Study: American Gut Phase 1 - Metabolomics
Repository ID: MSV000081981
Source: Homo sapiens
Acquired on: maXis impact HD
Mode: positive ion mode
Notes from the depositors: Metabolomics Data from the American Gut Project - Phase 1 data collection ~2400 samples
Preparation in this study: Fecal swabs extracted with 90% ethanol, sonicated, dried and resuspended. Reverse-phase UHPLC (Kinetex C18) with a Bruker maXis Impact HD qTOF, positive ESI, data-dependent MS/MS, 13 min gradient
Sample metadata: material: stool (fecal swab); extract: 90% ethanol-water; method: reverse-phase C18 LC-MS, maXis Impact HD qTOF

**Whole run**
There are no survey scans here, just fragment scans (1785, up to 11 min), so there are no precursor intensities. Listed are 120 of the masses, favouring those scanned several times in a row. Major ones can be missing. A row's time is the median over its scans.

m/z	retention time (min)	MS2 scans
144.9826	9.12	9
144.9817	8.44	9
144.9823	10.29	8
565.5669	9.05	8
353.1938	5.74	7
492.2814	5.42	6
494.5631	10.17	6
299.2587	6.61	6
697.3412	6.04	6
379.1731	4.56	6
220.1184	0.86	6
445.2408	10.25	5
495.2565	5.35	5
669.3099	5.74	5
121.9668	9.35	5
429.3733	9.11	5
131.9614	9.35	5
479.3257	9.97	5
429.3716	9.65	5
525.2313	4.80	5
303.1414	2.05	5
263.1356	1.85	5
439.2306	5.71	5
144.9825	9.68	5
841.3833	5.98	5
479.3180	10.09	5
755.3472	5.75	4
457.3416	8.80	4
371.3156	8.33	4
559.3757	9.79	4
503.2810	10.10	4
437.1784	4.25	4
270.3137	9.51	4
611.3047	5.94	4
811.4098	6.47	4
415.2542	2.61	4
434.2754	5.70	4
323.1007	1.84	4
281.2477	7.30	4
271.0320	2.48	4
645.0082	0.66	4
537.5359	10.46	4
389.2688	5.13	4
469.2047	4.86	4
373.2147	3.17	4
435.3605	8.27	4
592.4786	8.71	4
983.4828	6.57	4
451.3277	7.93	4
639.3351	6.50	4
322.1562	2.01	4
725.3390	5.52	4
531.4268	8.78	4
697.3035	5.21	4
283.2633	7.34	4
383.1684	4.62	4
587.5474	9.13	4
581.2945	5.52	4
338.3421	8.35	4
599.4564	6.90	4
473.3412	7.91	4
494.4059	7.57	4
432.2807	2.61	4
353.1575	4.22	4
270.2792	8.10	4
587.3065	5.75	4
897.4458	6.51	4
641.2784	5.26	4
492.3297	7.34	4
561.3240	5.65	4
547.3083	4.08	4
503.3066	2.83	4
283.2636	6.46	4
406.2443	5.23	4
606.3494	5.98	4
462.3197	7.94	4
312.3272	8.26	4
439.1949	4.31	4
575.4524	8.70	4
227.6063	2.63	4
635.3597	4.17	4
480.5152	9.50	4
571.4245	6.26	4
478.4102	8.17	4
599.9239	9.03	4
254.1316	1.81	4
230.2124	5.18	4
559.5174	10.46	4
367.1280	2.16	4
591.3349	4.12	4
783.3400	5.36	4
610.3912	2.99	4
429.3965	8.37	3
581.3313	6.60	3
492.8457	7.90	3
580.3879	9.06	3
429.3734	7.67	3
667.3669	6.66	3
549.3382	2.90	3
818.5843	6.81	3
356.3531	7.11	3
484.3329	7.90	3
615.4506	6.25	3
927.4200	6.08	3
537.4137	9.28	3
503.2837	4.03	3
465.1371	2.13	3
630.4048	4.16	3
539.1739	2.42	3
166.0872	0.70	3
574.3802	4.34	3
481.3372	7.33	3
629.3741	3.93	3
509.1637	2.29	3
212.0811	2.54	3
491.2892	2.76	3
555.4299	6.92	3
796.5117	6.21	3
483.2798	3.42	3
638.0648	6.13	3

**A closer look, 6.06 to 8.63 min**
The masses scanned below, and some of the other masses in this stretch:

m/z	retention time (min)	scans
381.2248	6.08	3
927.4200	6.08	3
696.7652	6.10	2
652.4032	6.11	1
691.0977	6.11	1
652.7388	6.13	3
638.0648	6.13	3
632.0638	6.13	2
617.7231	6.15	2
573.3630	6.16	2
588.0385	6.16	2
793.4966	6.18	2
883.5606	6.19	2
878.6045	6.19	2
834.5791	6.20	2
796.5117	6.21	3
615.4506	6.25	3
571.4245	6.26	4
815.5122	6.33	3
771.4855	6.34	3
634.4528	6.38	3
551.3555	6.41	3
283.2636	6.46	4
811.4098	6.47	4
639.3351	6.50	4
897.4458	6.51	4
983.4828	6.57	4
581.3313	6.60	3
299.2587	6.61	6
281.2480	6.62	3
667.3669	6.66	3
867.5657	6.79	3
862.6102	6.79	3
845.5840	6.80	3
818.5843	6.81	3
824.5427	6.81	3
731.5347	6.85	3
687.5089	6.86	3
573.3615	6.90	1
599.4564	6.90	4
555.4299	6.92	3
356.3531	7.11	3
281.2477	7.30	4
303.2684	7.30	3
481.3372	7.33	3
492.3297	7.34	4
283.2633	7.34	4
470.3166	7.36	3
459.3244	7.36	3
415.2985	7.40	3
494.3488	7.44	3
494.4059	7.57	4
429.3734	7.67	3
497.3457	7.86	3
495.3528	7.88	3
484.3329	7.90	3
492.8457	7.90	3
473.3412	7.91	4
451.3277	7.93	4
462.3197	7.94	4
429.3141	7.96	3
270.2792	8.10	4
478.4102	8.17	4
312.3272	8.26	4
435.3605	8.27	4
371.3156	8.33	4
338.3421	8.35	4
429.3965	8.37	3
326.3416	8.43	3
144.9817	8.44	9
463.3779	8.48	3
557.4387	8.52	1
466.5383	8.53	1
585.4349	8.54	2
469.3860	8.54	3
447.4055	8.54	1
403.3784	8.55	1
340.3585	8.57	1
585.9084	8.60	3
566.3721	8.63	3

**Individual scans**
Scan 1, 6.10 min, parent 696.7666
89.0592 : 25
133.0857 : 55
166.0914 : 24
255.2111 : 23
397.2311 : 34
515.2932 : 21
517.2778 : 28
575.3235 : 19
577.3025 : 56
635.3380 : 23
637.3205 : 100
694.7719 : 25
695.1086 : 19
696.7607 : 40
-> Fragments with one fitting formula: 89.0592 C4H9O2+. No confident formula. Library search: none.

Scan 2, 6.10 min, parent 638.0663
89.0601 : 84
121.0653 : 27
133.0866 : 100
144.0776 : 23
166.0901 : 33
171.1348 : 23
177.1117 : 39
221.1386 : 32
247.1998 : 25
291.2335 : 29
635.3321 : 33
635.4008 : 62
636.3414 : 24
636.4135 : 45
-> Fragments with one fitting formula: 121.0653 C8H9O+, 89.0601 C4H9O2+. No confident formula. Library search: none.

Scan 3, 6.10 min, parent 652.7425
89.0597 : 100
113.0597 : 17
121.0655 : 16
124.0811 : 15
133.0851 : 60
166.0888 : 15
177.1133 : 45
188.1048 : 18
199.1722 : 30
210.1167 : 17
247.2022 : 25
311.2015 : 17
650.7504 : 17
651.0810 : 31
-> Fragments with one fitting formula: 121.0655 C8H9O+, 113.0597 C6H9O2+, 89.0597 C4H9O2+. No confident formula. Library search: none.

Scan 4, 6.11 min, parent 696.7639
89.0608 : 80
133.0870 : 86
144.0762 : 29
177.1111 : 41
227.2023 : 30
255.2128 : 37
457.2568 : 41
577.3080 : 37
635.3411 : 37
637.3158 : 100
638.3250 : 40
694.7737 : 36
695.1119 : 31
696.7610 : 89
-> Fragments with one fitting formula: 144.0762 C5H10N3O2+. No confident formula. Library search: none.

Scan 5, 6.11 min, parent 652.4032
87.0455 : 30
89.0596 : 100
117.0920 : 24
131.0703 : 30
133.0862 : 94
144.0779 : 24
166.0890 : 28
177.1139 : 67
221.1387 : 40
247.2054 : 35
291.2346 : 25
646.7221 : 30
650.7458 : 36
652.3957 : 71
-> Fragments with one fitting formula: 131.0703 C6H11O3+, 89.0596 C4H9O2+. No confident formula. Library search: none.

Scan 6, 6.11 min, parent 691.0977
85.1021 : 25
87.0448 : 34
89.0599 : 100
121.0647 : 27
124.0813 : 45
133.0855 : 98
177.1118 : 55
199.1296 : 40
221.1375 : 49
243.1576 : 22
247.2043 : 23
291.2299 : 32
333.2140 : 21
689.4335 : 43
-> Fragments with one fitting formula: 89.0599 C4H9O2+, 87.0448 C4H7O2+. No confident formula. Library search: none.

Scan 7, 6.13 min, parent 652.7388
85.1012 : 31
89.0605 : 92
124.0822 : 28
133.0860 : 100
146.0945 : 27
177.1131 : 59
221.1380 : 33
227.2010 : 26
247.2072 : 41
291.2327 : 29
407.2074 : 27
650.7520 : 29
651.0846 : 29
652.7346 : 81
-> Fragments with one fitting formula: 89.0605 C4H9O2+, 85.1012 C6H13+. No confident formula. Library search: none.

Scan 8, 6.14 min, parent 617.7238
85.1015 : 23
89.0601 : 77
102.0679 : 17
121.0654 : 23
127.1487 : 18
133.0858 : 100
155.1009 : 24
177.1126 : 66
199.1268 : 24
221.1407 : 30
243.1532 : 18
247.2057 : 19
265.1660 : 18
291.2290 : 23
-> Fragments with one fitting formula: 127.1487 C9H19+, 121.0654 C8H9O+, 89.0601 C4H9O2+, 85.1015 C6H13+. No confident formula. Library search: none.

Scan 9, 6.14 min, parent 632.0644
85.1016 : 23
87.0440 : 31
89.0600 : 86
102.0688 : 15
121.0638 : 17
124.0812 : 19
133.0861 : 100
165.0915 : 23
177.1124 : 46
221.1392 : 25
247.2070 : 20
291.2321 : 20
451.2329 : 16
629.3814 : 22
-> Fragments with one fitting formula: 165.0915 C10H13O2+, 89.0600 C4H9O2+, 87.0440 C4H7O2+, 85.1016 C6H13+. No confident formula. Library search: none.

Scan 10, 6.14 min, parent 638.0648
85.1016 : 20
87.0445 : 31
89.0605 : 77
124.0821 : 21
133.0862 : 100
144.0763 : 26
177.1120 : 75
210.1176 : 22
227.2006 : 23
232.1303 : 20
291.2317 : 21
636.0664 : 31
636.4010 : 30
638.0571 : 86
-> Fragments with one fitting formula: 87.0445 C4H7O2+, 85.1016 C6H13+. No confident formula. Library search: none.

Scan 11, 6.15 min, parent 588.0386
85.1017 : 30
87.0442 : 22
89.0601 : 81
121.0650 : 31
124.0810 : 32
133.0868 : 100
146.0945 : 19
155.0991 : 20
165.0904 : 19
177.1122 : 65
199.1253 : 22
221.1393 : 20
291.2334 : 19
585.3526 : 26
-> Fragments with one fitting formula: 121.0650 C8H9O+, 89.0601 C4H9O2+, 87.0442 C4H7O2+, 85.1017 C6H13+. No confident formula. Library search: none.

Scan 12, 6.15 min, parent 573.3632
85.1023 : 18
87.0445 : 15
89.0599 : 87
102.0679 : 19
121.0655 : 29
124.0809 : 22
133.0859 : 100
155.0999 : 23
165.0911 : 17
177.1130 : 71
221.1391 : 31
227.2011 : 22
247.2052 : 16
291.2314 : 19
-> Likely formula C30H52O10 ([M+H]+, ion C30H53O10+). Estimated probability 0.85.
Peak formulas, by exact mass: 291.2314: C19H31O2+; 247.2052: C17H27O+; 227.2011: C14H27O2+; 221.1391: C10H21O5+; 165.0911: C10H13O2+; 121.0655: C8H9O+; 89.0599: C4H9O2+; 87.0445: C4H7O2+

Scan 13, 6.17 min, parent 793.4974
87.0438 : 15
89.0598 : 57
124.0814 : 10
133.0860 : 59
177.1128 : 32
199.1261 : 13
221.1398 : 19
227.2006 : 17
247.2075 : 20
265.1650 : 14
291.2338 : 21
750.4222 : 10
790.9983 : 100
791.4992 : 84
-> Fragments with one fitting formula: 89.0598 C4H9O2+, 87.0438 C4H7O2+. No confident formula. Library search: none.

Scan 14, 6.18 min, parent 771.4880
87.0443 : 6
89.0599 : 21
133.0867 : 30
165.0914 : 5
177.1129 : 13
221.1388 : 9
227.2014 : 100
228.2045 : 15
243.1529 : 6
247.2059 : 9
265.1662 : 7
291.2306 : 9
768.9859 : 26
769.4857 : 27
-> Best ion formula, uncertain: C39H72NaO13+. This scan alone may not settle the call. Estimated probability 0.72.
Peak formulas, by exact mass: 247.2059: C17H27O+; 227.2014: C14H27O2+; 221.1388: C10H21O5+; 165.0914: C10H13O2+; 89.0599: C4H9O2+; 87.0443: C4H7O2+
Ranked candidates for C39H72O13 [M+Na]+: 30% CCCCCCCCCc1ccc(OCCOCCOCCOCCOCCOCCOCCOCCOCCOCCOCCOCCO)cc1; 5% CCCCCCC(C)(C)c1ccc(OCCOCCOCCOCCOCCOCCOCCOCCOCCOCCOCCOCCO)cc1; 65% none of these

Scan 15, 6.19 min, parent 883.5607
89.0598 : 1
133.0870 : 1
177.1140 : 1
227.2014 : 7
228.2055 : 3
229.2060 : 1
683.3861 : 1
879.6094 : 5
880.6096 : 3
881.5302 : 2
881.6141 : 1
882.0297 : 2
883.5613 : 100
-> Tentatively CCCCCCCCCCCC(=O)OCCOCCOCCOCCOCCOCCOCCOCCOCCOCCOCCOCCOCCOCCOCCO or a related isomer (C42H84O17, [M+Na]+).

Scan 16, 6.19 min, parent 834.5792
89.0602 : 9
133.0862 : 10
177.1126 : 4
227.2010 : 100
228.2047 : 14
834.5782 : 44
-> Likely CCCCCCCCCCCC(=O)OCCOCCOCCOCCOCCOCCOCCOCCOCCOCCOCCOCCOCCOCCO or a close isomer (C40H80O16, [M+NH4]+). Estimated probability 0.76. Class: Fatty Acyls.
Peak formulas, by exact mass: 834.5782: C40H84NO16+ precursor; 227.2010: C14H27O2+; 89.0602: C4H9O2+

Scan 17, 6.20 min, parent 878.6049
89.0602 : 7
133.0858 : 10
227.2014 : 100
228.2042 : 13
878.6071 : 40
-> Elutes with scan 15, and the two masses fit one molecule, C42H84O17, as [M+Na]+ there and [M+NH4]+ here. Likely CCCCCCCCCCCC(=O)OCCOCCOCCOCCOCCOCCOCCOCCOCCOCCOCCOCCOCCOCCOCCO or a close isomer (C42H84O17, [M+NH4]+). Estimated probability 0.76. Class: Fatty Acyls.
Peak formulas, by exact mass: 878.6071: C42H88NO17+ precursor; 227.2014: C14H27O2+; 89.0602: C4H9O2+

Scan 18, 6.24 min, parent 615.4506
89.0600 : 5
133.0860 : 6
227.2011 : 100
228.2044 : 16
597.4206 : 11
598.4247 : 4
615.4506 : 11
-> Fragments with one fitting formula: 89.0600 C4H9O2+. No confident formula. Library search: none.

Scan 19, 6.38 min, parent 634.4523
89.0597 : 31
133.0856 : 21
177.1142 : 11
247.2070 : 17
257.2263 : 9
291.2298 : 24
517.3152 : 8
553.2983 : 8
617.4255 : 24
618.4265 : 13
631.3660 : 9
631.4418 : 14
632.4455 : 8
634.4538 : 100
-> Ion formula C33H64NO10+; adduct and structure open. Estimated probability 1.00.
Peak formulas, by exact mass: 634.4538: C33H64NO10+ precursor; 617.4255: C33H61O10+ (loss of NH3); 291.2298: C19H31O2+; 257.2263: C19H29+; 89.0597: C4H9O2+

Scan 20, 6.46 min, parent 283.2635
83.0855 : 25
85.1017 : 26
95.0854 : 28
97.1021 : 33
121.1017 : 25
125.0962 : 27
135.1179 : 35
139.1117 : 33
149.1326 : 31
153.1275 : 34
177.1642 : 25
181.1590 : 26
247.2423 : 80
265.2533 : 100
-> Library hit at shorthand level: FA 18:1 | C18H34O2 | [M+H]+. Belongs to fatty acid.
Peak formulas, by exact mass: 265.2533: C18H33O+ (loss of H2O); 247.2423: C18H31+ (loss of 2 H2O); 181.1590: C12H21O+; 153.1275: C10H17O+; 149.1326: C11H17+; 139.1117: C9H15O+; 125.0962: C8H13O+; 121.1017: C9H13+; 95.0854: C7H11+

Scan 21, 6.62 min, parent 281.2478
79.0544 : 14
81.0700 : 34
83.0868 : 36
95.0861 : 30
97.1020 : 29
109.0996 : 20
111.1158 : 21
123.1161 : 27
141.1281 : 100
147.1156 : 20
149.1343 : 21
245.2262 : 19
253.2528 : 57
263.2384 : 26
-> Ion formula C18H33O2+; adduct and structure open. Estimated probability 1.00.
Peak formulas, by exact mass: 253.2528: C17H33O+ (loss of CO); 245.2262: C18H29+ (loss of 2 H2O); 147.1156: C11H15+; 141.1281: C9H17O+; 123.1161: C9H15+; 111.1158: C8H15+; 97.1020: C7H13+; 95.0861: C7H11+; 81.0700: C6H9+; 79.0544: C6H7+

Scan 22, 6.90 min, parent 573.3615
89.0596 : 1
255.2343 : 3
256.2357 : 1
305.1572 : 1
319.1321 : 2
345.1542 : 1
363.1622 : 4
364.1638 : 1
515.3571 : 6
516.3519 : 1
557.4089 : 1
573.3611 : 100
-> Likely formula C28H54O10 ([M+Na]+, ion C28H54NaO10+). Estimated probability 0.94.
Peak formulas, by exact mass: 573.3611: C28H54NaO10+ precursor; 89.0596: C4H9O2+
Ranked candidates for C28H54O10 [M+Na]+: 22% CCCCCCCCCCCCCC(=O)OCCOCCOCCOCCOCCOCCOCC(=O)O (in silico); 78% none of these

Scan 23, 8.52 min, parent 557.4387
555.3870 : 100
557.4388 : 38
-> Best ion formula, uncertain: C30H62NaO7+. This ion alone may not settle the call. Much of the strong signal is not assigned to this ion.

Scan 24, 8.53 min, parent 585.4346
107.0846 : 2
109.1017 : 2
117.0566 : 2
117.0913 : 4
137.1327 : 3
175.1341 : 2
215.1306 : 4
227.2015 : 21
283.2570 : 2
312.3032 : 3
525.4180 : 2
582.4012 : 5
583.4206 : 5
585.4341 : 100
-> Best ion formula, uncertain: C31H62NaO8+. This scan alone may not settle the call. Estimated probability 0.79.
Peak formulas, by exact mass: 585.4341: C31H62NaO8+ precursor; 227.2015: C14H27O2+; 137.1327: C10H17+; 117.0913: C6H13O2+; 109.1017: C8H13+; 107.0846: C8H11+

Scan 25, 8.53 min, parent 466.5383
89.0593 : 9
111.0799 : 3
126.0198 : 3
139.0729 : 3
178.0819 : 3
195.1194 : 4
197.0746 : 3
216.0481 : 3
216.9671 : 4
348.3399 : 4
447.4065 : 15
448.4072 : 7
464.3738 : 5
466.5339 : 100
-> Fragments with one fitting formula: 89.0593 C4H9O2+. No confident formula. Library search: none.

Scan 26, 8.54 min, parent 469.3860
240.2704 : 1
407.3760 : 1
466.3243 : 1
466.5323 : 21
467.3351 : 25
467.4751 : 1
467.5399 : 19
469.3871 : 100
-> Best ion formula, uncertain: C26H54NaO5+. This ion alone may not settle the call.

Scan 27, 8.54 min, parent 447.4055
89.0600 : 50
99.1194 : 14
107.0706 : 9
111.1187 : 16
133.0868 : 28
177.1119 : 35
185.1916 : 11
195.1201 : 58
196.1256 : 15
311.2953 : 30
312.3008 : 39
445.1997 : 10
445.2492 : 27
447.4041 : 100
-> Best ion formula, uncertain: C26H55O5+. This scan alone may not settle the call.

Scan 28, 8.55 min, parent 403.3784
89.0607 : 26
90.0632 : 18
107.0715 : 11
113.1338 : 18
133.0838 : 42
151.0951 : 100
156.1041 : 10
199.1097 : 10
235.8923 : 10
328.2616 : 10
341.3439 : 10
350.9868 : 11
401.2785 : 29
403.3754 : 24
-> Likely formula C24H50O4 ([M+H]+, ion C24H51O4+).

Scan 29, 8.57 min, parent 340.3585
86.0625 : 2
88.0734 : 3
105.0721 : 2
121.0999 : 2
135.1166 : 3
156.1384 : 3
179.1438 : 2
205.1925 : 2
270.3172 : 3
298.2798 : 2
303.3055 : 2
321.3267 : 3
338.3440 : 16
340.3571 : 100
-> Ion formula C22H46NO+; adduct and structure open. This scan alone may not settle the call.

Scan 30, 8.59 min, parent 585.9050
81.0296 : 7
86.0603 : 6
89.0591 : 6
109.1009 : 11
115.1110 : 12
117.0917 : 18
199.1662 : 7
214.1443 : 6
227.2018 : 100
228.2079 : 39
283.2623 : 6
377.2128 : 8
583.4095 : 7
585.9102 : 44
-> Fragments with one fitting formula: 117.0917 C6H13O2+, 109.1009 C8H13+, 89.0591 C4H9O2+, 86.0603 C4H8NO+. No confident formula. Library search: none.

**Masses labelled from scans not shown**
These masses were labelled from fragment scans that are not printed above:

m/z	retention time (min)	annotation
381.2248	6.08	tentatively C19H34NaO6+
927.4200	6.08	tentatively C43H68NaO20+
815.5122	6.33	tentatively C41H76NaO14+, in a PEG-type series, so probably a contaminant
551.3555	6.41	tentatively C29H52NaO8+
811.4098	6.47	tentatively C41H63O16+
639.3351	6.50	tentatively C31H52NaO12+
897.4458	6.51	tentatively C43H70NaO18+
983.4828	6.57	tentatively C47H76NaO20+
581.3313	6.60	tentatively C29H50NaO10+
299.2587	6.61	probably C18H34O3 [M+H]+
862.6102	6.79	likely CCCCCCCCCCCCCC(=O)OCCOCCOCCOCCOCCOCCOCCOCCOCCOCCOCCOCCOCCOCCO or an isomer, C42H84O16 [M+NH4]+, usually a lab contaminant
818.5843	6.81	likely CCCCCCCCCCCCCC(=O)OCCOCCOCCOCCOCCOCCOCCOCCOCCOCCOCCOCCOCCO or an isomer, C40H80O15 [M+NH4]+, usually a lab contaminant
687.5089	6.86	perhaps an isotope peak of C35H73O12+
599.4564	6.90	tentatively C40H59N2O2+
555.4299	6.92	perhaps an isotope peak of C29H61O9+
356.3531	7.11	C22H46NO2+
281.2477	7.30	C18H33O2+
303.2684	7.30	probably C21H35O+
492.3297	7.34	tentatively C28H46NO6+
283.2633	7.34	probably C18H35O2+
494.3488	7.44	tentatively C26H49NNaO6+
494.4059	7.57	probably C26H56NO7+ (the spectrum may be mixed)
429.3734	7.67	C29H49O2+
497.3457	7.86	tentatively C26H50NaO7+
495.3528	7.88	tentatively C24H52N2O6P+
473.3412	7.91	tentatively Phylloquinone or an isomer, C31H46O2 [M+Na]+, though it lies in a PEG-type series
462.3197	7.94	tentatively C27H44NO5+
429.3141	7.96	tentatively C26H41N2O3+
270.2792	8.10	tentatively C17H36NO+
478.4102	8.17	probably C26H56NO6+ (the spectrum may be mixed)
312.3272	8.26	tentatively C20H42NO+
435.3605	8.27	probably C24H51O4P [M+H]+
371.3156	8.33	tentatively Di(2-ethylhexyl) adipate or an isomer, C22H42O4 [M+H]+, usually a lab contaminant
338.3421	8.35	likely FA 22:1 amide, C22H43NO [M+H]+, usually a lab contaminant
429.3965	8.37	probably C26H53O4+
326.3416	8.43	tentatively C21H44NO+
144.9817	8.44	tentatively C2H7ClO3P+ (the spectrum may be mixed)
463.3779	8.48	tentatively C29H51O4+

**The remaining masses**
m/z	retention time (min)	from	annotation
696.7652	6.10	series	likely an ethoxylated polymer, one of a series with steps of C2H4O
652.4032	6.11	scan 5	not assigned
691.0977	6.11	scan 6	not assigned
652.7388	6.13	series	likely an ethoxylated polymer, one of a series with steps of C2H4O
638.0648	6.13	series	likely an ethoxylated polymer, one of a series with steps of C2H4O
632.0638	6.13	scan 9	not assigned
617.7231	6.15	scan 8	not assigned
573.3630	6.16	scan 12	probably C30H52O10 [M+H]+
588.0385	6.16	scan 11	not assigned
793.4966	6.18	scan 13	not assigned
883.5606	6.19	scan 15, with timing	probably [M+Na]+ of the molecule that gives 878.6045 (C42H84O17), usually a lab contaminant
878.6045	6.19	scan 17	likely CCCCCCCCCCCC(=O)OCCOCCOCCOCCOCCOCCOCCOCCOCCOCCOCCOCCOCCOCCOCCO or an isomer, C42H84O17 [M+NH4]+, usually a lab contaminant
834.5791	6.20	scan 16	likely CCCCCCCCCCCC(=O)OCCOCCOCCOCCOCCOCCOCCOCCOCCOCCOCCOCCOCCOCCO or an isomer, C40H80O16 [M+NH4]+, usually a lab contaminant
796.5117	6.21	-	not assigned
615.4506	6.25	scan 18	not assigned
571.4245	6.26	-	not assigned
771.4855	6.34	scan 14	tentatively C39H72NaO13+, in a PEG-type series, so probably a contaminant
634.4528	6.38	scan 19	C33H64NO10+, in a PEG-type series, so probably a contaminant
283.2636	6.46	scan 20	putatively FA 18:1, C18H34O2 [M+H]+
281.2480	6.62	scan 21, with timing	probably [M+H-H2O]+ of the molecule that gives 299.2587 (C18H34O3)
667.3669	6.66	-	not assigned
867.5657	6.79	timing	probably [M+Na]+ of the molecule that gives 862.6102 (C42H84O16), usually a lab contaminant
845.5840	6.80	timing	probably [M+H]+ of the molecule that gives 862.6102 (C42H84O16), usually a lab contaminant
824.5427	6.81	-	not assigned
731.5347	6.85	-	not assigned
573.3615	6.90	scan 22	probably C28H54O10 [M+Na]+
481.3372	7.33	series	likely an ethoxylated polymer, one of a series with steps of C2H4O
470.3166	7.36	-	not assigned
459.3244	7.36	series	likely an ethoxylated polymer, one of a series with steps of C2H4O
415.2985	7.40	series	likely an ethoxylated polymer, one of a series with steps of C2H4O
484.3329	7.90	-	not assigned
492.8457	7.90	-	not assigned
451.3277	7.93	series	likely an ethoxylated polymer, one of a series with steps of C2H4O
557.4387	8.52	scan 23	tentatively C30H62NaO7+ (the spectrum may be mixed)
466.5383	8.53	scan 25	not assigned
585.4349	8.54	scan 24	tentatively C31H62NaO8+
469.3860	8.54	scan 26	tentatively C26H54NaO5+
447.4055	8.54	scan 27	tentatively C26H55O5+
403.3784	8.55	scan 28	probably C24H50O4 [M+H]+
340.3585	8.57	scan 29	probably C22H46NO+
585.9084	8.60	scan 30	not assigned
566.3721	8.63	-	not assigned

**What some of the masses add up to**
- At 6.19 min, 2 masses probably come from one molecule, likely CCCCCCCCCCCC(=O)OCCOCCOCCOCCOCCOCCOCCOCCOCCOCCOCCOCCOCCOCCOCCO or an isomer (C42H84O17), usually a lab contaminant: 878.6045 [M+NH4]+ and 883.5606 [M+Na]+.
- At 6.61 min, 2 masses probably come from one molecule, C18H34O3: 299.2587 [M+H]+ and 281.2480 [M+H-H2O]+.
- At 6.79 min, 3 masses probably come from one molecule, likely CCCCCCCCCCCCCC(=O)OCCOCCOCCOCCOCCOCCOCCOCCOCCOCCOCCOCCOCCOCCO or an isomer (C42H84O16), usually a lab contaminant: 862.6102 [M+NH4]+, 845.5840 [M+H]+ and 867.5657 [M+Na]+.